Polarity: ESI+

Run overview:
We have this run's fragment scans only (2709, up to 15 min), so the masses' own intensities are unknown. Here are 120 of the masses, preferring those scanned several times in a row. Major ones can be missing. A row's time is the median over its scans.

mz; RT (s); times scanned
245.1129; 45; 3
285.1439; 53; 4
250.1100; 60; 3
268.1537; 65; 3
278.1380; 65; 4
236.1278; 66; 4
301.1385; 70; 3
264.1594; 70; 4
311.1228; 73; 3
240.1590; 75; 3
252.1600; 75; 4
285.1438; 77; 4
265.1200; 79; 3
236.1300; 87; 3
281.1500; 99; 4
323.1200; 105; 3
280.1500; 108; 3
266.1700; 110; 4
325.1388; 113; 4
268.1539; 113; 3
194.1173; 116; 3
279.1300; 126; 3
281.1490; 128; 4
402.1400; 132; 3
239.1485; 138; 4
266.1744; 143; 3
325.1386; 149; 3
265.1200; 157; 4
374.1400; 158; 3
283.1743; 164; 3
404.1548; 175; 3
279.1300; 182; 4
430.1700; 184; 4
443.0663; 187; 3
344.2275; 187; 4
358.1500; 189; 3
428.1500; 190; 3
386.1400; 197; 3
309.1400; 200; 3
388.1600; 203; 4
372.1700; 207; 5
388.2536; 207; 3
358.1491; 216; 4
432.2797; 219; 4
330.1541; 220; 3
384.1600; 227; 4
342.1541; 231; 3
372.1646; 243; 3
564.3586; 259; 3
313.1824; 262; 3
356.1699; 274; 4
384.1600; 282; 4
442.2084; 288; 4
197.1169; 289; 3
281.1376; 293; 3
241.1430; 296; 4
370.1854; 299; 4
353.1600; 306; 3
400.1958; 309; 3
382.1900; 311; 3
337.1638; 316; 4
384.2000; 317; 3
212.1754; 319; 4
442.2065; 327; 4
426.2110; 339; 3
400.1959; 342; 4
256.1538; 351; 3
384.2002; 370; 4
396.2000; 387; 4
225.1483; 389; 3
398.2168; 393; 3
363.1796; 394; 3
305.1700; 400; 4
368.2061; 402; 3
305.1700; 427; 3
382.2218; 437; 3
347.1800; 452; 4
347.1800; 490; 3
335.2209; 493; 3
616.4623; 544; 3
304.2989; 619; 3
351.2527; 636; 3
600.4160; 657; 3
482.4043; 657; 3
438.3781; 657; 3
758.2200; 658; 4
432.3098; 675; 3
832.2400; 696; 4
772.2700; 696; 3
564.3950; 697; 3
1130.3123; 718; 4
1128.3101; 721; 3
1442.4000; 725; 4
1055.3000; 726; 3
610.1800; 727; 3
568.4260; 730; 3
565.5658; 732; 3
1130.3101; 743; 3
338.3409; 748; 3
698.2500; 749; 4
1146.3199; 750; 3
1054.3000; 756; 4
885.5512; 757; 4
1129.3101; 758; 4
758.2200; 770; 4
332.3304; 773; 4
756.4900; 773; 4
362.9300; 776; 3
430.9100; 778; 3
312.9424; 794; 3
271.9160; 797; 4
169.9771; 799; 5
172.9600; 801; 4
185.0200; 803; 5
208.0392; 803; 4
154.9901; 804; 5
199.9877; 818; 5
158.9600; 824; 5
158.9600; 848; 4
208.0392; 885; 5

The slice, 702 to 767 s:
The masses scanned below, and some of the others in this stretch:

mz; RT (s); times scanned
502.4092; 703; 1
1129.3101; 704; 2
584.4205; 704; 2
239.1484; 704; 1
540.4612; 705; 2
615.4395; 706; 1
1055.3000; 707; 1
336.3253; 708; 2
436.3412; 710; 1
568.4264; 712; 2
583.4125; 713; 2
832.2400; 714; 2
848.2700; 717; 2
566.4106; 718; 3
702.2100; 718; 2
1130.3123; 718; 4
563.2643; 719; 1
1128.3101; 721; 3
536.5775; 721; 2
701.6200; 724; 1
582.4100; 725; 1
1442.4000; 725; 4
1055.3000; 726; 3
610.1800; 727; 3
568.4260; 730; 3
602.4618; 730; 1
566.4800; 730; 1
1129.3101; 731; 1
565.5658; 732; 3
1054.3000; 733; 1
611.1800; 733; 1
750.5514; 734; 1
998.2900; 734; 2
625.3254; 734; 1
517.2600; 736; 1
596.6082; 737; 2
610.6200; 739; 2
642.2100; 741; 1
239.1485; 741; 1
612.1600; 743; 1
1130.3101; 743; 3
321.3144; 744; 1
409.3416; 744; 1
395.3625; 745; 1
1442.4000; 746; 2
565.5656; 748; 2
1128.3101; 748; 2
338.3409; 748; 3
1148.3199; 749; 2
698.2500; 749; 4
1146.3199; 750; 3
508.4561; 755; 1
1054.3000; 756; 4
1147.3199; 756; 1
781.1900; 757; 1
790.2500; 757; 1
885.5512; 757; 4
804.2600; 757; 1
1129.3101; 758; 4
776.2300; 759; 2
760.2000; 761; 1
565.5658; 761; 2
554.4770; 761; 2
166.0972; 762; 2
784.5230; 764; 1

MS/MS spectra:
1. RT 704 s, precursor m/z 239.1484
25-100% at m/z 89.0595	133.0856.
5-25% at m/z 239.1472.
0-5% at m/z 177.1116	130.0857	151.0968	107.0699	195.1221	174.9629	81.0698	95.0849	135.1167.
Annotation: [M+H]+ of C10H22O6; probably pentaethylene glycol, OCCOCCOCCOCCOCCO or a near isomer. Class: Organooxygen compounds.
Annotated peaks: 89.0595 C4H9O2+; 177.1116 C8H17O4+; 239.1472 precursor
Ranked candidates for C10H22O6 [M+H]+: pentaethylene glycol, OCCOCCOCCOCCOCCO: 0.45; not listed: 0.55

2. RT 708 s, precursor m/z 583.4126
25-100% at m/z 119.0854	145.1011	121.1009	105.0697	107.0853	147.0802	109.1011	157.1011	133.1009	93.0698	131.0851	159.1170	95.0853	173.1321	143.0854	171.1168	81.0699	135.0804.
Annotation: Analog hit: Astaxanthin | CC(C=CC=C(C)C=CC1C(C)C(=O)C(=O)CC1(C)C)=CC=CC=C(C)C=CC=C(C)C=CC1C(C)C(=O)C(=O)CC1(C)C | [M+H]+ | delta -13.9793 | +H2 -O. So [M+H]+ of C40H54O3. Probably a carbonyl reduced to CH2; the site is not known. The scaffold is a hypothesis.
Annotated peaks: 81.0699 C6H9+; 93.0698 C7H9+; 95.0853 C7H11+; 105.0697 C8H9+; 107.0853 C8H11+; 109.1011 C8H13+; 119.0854 C9H11+; 131.0851 C10H11+; 135.0804 C9H11O+; 143.0854 C11H11+; 157.1011 C12H13+; 159.1170 C12H15+; 171.1168 C13H15+; 173.1321 C13H17+

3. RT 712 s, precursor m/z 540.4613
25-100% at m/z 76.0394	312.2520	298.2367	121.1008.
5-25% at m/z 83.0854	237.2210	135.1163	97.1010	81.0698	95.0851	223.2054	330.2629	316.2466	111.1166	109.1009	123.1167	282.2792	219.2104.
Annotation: The ion is C32H62NO5+. Class: Carboxylic acids and derivatives.
Annotated peaks: 76.0394 C2H6NO2+; 81.0698 C6H9+; 83.0854 C6H11+; 95.0851 C7H11+; 97.1010 C7H13+; 109.1009 C8H13+; 111.1166 C8H15+; 123.1167 C9H15+; 135.1163 C10H15+; 219.2104 C16H27+; 223.2054 C15H27O+; 237.2210 C16H29O+; 282.2792 C18H36NO+; 298.2367 C17H32NO3+; 312.2520 C18H34NO3+; 316.2466 C17H34NO4+; 330.2629 C18H36NO4+

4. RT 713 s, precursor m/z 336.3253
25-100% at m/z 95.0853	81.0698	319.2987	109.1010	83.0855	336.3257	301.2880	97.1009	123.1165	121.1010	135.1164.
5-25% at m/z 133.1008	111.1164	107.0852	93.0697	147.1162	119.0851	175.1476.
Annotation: The ion is C22H42NO+.
Annotated peaks: 81.0698 C6H9+; 83.0855 C6H11+; 93.0697 C7H9+; 95.0853 C7H11+; 97.1009 C7H13+; 107.0852 C8H11+; 109.1010 C8H13+; 111.1164 C8H15+; 119.0851 C9H11+; 123.1165 C9H15+; 135.1164 C10H15+; 147.1162 C11H15+; 175.1476 C13H19+; 301.2880 C22H37+; 319.2987 C22H39O+; 336.3257 precursor

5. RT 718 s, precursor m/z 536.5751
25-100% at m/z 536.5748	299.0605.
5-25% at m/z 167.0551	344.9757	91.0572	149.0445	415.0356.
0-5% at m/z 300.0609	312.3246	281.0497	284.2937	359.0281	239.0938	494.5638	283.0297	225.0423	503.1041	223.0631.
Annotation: Reads as siloxane background ion.

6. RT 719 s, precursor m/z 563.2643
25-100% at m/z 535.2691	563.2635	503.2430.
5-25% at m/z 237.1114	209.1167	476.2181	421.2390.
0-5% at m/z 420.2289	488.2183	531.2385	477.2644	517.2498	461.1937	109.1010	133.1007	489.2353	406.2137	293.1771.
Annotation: Ion formula probably C34H35N4O4+. Class: Tetrapyrroles and derivatives.
Annotated peaks: 209.1167 C12H17O3+; 237.1114 C13H17O4+; 476.2181 C30H28N4O2+•; 503.2430 C32H31N4O2+; 535.2691 C33H35N4O3+; 563.2635 precursor
Ranked candidates for C34H34N4O4 [M+H]+: C=CC1=C(C)c2cc3[nH]c(cc4nc(cc5[nH]c(cc1n2)c(C)c5CCC(=O)O)C(CCOC=O)=C4C)c(C)c3C=C: 0.20; not listed: 0.80

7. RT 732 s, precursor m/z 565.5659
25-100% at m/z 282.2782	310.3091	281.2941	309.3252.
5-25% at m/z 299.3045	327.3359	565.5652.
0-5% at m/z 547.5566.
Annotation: The ion is C36H73N2O2+. Class: Fatty Acyls.
Annotated peaks: 281.2941 C18H37N2+; 282.2782 C18H36NO+; 299.3045 C18H39N2O+; 309.3252 C20H41N2+; 310.3091 C20H40NO+; 327.3359 C20H43N2O+; 565.5652 precursor

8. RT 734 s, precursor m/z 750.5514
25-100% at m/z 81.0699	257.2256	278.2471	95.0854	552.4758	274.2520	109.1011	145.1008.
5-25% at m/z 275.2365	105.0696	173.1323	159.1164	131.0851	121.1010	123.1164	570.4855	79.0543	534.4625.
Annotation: Tentatively the lipid HexCer 37:5;O3 (C43H75NO9, [M+H]+).
Annotated peaks: 79.0543 C6H7+; 81.0699 C6H9+; 95.0854 C7H11+; 105.0696 C8H9+; 109.1011 C8H13+; 123.1164 C9H15+; 131.0851 C10H11+; 159.1164 C12H15+; 173.1323 C13H17+; 257.2256 C19H29+; 274.2520 C19H32N+; 275.2365 C19H31O+; 278.2471 C18H32NO+; 534.4625 C34H62O4+•; 552.4758 C37H62NO2+; 570.4855 C37H64NO3+

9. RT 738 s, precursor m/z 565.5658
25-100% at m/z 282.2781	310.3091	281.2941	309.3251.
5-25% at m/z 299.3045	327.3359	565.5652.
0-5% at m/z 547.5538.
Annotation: The ion is C36H73N2O2+. Class: Fatty Acyls.
Annotated peaks: 281.2941 C18H37N2+; 282.2781 C18H36NO+; 299.3045 C18H39N2O+; 309.3251 C20H41N2+; 310.3091 C20H40NO+; 327.3359 C20H43N2O+; 565.5652 precursor

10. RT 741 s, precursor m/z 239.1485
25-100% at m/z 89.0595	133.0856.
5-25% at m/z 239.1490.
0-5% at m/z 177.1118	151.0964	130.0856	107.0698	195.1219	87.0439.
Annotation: [M+H]+ of C10H22O6; probably pentaethylene glycol, OCCOCCOCCOCCOCCO or a near isomer. Class: Organooxygen compounds.
Annotated peaks: 89.0595 C4H9O2+; 177.1118 C8H17O4+; 239.1490 precursor
Ranked candidates for C10H22O6 [M+H]+: pentaethylene glycol, OCCOCCOCCOCCOCCO: 0.45; not listed: 0.55

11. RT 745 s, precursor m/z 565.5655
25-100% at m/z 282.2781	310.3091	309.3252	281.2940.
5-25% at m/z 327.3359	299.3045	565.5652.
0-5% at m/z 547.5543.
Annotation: The ion is C36H73N2O2+. Class: Fatty Acyls.
Annotated peaks: 281.2940 C18H37N2+; 282.2781 C18H36NO+; 299.3045 C18H39N2O+; 309.3252 C20H41N2+; 310.3091 C20H40NO+; 327.3359 C20H43N2O+; 565.5652 precursor

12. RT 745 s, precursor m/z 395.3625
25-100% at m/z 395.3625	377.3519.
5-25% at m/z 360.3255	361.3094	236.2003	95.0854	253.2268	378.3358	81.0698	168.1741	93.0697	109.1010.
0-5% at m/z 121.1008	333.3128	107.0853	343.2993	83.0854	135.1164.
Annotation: The ion is C24H47N2O2+.
Annotated peaks: 81.0698 C6H9+; 83.0854 C6H11+; 93.0697 C7H9+; 95.0854 C7H11+; 107.0853 C8H11+; 109.1010 C8H13+; 135.1164 C10H15+; 168.1741 C11H22N+; 236.2003 C15H26NO+; 253.2268 C15H29N2O+; 360.3255 C24H42NO+; 377.3519 C24H45N2O+; 378.3358 C24H44NO2+; 395.3625 precursor

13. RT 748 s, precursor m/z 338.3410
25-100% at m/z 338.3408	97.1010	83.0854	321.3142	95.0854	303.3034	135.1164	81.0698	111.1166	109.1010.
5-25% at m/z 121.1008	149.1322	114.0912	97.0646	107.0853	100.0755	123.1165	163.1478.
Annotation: The ion is C22H44NO+. Class: Fatty Acyls. Possibly formed in the source.
Annotated peaks: 81.0698 C6H9+; 83.0854 C6H11+; 95.0854 C7H11+; 97.0646 C6H9O+; 97.1010 C7H13+; 100.0755 C5H10NO+; 107.0853 C8H11+; 109.1010 C8H13+; 111.1166 C8H15+; 114.0912 C6H12NO+; 123.1165 C9H15+; 135.1164 C10H15+; 149.1322 C11H17+; 163.1478 C12H19+; 303.3034 C22H39+; 321.3142 C22H41O+; 338.3408 precursor

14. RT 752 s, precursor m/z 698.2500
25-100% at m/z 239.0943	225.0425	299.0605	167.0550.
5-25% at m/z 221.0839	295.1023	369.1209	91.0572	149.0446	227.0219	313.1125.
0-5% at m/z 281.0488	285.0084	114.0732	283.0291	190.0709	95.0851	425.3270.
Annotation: Reads as siloxane background ion.

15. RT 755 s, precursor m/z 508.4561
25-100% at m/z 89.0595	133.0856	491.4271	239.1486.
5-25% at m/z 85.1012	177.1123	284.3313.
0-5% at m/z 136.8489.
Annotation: Tentatively 2-[2-[2-[2-(2-octadecoxyethoxy)ethoxy]ethoxy]ethoxy]ethanol, CCCCCCCCCCCCCCCCCCOCCOCCOCCOCCOCCO or a related isomer (C28H58O6, [M+NH4]+). Class: Organooxygen compounds.
Annotated peaks: 85.1012 C6H13+; 239.1486 C10H23O6+; 284.3313 C19H42N+

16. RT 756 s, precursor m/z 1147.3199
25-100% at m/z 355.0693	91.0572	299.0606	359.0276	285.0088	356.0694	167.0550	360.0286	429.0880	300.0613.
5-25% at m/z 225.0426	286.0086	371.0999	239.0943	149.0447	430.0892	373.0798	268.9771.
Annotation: Reads as siloxane background ion.

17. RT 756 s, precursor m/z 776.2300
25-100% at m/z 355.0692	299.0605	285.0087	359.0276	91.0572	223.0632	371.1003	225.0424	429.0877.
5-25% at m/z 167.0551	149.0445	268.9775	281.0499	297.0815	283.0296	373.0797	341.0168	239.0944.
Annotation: Reads as siloxane background ion.

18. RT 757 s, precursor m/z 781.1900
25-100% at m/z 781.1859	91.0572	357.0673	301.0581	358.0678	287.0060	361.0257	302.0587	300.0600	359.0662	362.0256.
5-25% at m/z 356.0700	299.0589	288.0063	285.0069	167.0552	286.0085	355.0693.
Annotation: Unknown.

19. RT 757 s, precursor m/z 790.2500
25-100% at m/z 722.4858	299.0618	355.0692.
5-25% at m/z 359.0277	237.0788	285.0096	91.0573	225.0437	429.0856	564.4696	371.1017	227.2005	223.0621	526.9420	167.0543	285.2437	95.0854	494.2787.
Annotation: Reads as siloxane background ion. A better scan would help confirm this.

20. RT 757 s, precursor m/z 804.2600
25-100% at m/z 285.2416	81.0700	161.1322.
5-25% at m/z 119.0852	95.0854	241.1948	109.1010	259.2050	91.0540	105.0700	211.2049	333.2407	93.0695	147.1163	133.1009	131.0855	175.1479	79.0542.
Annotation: Low-mass fragments fit 161.1322 C12H17+, 147.1163 C11H15+, 131.0855 C10H11+, 119.0852 C9H11+, 109.1010 C8H13+, 105.0700 C8H9+, 95.0854 C7H11+, 93.0695 C7H9+, 91.0540 C7H7+, 81.0700 C6H9+, 79.0542 C6H7+. Possible markers: 91.0540 (benzyl or tropylium).

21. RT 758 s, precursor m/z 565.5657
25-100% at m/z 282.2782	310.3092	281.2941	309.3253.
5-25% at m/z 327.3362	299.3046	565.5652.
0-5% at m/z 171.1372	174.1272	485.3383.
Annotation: [M+H]+ of C36H72N2O2; probably N-[2-(hexadecanoylamino)ethyl]octadecanamide, CCCCCCCCCCCCCCCCCC(=O)NCCNC(=O)CCCCCCCCCCCCCCC or a near isomer. Class: Fatty Acyls.
Annotated peaks: 281.2941 C18H37N2+; 282.2782 C18H36NO+; 299.3046 C18H39N2O+; 309.3253 C20H41N2+; 310.3092 C20H40NO+; 327.3362 C20H43N2O+; 565.5652 precursor

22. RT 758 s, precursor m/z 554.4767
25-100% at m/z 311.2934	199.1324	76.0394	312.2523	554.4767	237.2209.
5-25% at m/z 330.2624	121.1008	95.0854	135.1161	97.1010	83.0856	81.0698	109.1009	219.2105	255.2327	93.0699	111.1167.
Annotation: The ion is C33H64NO5+. Class: Carboxylic acids and derivatives.
Annotated peaks: 76.0394 C2H6NO2+; 81.0698 C6H9+; 83.0856 C6H11+; 93.0699 C7H9+; 95.0854 C7H11+; 97.1010 C7H13+; 109.1009 C8H13+; 111.1167 C8H15+; 135.1161 C10H15+; 199.1324 C11H19O3+; 219.2105 C16H27+; 237.2209 C16H29O+; 311.2934 C20H39O2+; 312.2523 C18H34NO3+; 330.2624 C18H36NO4+; 554.4767 precursor

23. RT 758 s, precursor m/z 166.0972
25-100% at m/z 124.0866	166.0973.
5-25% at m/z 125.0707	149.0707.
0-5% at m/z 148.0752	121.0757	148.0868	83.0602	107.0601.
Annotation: Likely formula C8H11N3O ([M+H]+, ion C8H12N3O+).
Annotated peaks: 124.0866 C6H10N3+; 125.0707 C6H9N2O+; 149.0707 C8H9N2O+; 166.0973 precursor

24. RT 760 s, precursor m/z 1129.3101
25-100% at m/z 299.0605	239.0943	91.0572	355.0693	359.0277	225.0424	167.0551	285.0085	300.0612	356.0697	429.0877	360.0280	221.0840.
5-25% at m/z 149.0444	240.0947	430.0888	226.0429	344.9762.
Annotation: Low-mass fragments fit 149.0444 C5H9O5+.

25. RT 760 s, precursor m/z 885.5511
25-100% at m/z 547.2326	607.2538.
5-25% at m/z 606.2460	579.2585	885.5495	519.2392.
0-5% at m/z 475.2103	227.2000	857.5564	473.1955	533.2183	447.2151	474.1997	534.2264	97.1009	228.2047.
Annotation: Tentatively Pheophytin-b, C=Cc1c(C)c2cc3nc(c4c5[nH]c(cc6nc(cc1[nH]2)C(C=O)=C6CC)c(C)c5C(=O)C4C(=O)OC)C(CCC(=O)OCC=C(C)CCCC(C)CCCC(C)CCCC(C)C)C3C or a related isomer (C55H72N4O6, [M+H]+). Class: Tetrapyrroles and derivatives.
Annotated peaks: 227.2000 C14H27O2+; 547.2326 C33H31N4O4+; 579.2585 C34H35N4O5+; 606.2460 C35H34N4O6+•; 607.2538 C35H35N4O6+; 885.5495 precursor

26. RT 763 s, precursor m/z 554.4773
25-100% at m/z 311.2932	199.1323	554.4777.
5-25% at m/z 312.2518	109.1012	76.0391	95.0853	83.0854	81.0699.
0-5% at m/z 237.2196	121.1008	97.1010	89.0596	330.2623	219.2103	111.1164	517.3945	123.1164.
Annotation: The ion is C33H64NO5+. Class: Carboxylic acids and derivatives.
Annotated peaks: 76.0391 C2H6NO2+; 81.0699 C6H9+; 83.0854 C6H11+; 95.0853 C7H11+; 109.1012 C8H13+; 199.1323 C11H19O3+; 311.2932 C20H39O2+; 312.2518 C18H34NO3+; 554.4777 precursor

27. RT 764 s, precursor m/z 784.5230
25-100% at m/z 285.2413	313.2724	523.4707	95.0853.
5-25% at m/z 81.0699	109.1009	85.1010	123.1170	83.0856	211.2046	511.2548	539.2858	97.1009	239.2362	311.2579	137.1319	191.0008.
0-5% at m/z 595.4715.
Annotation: Lipid: SQDG 14:0_16:0 (C39H74O12S, [M+NH4]+).
Annotated peaks: 81.0699 C6H9+; 83.0856 C6H11+; 85.1010 C6H13+; 95.0853 C7H11+; 97.1009 C7H13+; 109.1009 C8H13+; 123.1170 C9H15+; 137.1319 C10H17+; 191.0008 C6H7O5S+; 211.2046 C14H27O+; 239.2362 C16H31O+; 285.2413 C17H33O3+; 311.2579 C19H35O3+; 313.2724 C19H37O3+; 511.2548 C23H43O10S+; 523.4707 C33H63O4+; 539.2858 C25H47O10S+

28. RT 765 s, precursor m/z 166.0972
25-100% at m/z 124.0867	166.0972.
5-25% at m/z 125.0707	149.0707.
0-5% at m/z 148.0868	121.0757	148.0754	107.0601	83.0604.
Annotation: Likely formula C8H11N3O ([M+H]+, ion C8H12N3O+).
Annotated peaks: 124.0867 C6H10N3+; 125.0707 C6H9N2O+; 149.0707 C8H9N2O+; 166.0972 precursor

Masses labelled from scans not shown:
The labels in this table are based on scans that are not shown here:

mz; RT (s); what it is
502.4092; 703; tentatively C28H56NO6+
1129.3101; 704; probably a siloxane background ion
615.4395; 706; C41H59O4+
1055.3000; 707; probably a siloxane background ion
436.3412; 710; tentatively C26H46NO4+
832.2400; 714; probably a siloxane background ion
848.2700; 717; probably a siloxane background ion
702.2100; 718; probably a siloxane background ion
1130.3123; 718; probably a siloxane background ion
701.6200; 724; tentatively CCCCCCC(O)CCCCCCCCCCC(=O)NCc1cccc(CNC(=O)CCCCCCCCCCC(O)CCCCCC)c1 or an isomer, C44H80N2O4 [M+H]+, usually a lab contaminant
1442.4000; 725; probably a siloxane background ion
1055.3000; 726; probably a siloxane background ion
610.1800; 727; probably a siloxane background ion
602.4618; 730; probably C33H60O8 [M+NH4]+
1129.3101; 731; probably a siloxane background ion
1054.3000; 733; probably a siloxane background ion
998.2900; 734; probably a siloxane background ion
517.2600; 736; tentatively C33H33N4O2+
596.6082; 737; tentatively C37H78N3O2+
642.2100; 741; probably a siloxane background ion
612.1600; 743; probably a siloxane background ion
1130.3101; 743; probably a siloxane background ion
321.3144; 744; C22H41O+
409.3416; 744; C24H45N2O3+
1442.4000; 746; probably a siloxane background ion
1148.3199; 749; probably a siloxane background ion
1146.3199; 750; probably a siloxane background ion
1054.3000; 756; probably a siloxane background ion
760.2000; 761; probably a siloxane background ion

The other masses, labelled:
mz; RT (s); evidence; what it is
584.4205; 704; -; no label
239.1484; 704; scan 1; likely pentaethylene glycol or an isomer, C10H22O6 [M+H]+, usually a lab contaminant
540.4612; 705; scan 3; C32H62NO5+
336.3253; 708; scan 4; C22H42NO+
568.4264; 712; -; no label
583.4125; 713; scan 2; probably C40H54O3 [M+H]+
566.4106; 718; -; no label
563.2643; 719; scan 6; tentatively C34H35N4O4+
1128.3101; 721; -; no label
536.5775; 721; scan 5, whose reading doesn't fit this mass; no label
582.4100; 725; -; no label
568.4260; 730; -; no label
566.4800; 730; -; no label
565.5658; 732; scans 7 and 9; C36H73N2O2+
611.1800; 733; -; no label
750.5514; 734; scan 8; tentatively HexCer 37:5;O3, C43H75NO9 [M+H]+
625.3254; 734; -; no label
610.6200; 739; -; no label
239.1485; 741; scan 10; likely pentaethylene glycol or an isomer, C10H22O6 [M+H]+, usually a lab contaminant
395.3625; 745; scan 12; C24H47N2O2+
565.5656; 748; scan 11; C36H73N2O2+
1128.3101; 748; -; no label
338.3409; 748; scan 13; C22H44NO+
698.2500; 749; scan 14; probably a siloxane background ion
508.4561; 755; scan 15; tentatively 2-[2-[2-[2-(2-octadecoxyethoxy)ethoxy]ethoxy]ethoxy]ethanol or an isomer, C28H58O6 [M+NH4]+, usually a lab contaminant
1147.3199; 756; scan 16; probably a siloxane background ion
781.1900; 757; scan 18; no label
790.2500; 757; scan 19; probably a siloxane background ion
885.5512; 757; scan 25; tentatively Pheophytin-b or an isomer, C55H72N4O6 [M+H]+
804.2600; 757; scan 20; no label
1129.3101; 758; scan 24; no label
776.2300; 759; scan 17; probably a siloxane background ion
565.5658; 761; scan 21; likely N-[2-(hexadecanoylamino)ethyl]octadecanamide or an isomer, C36H72N2O2 [M+H]+, usually a lab contaminant
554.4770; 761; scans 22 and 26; C33H64NO5+
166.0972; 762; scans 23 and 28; probably C8H11N3O [M+H]+
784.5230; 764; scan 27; SQDG 14:0_16:0, C39H74O12S [M+NH4]+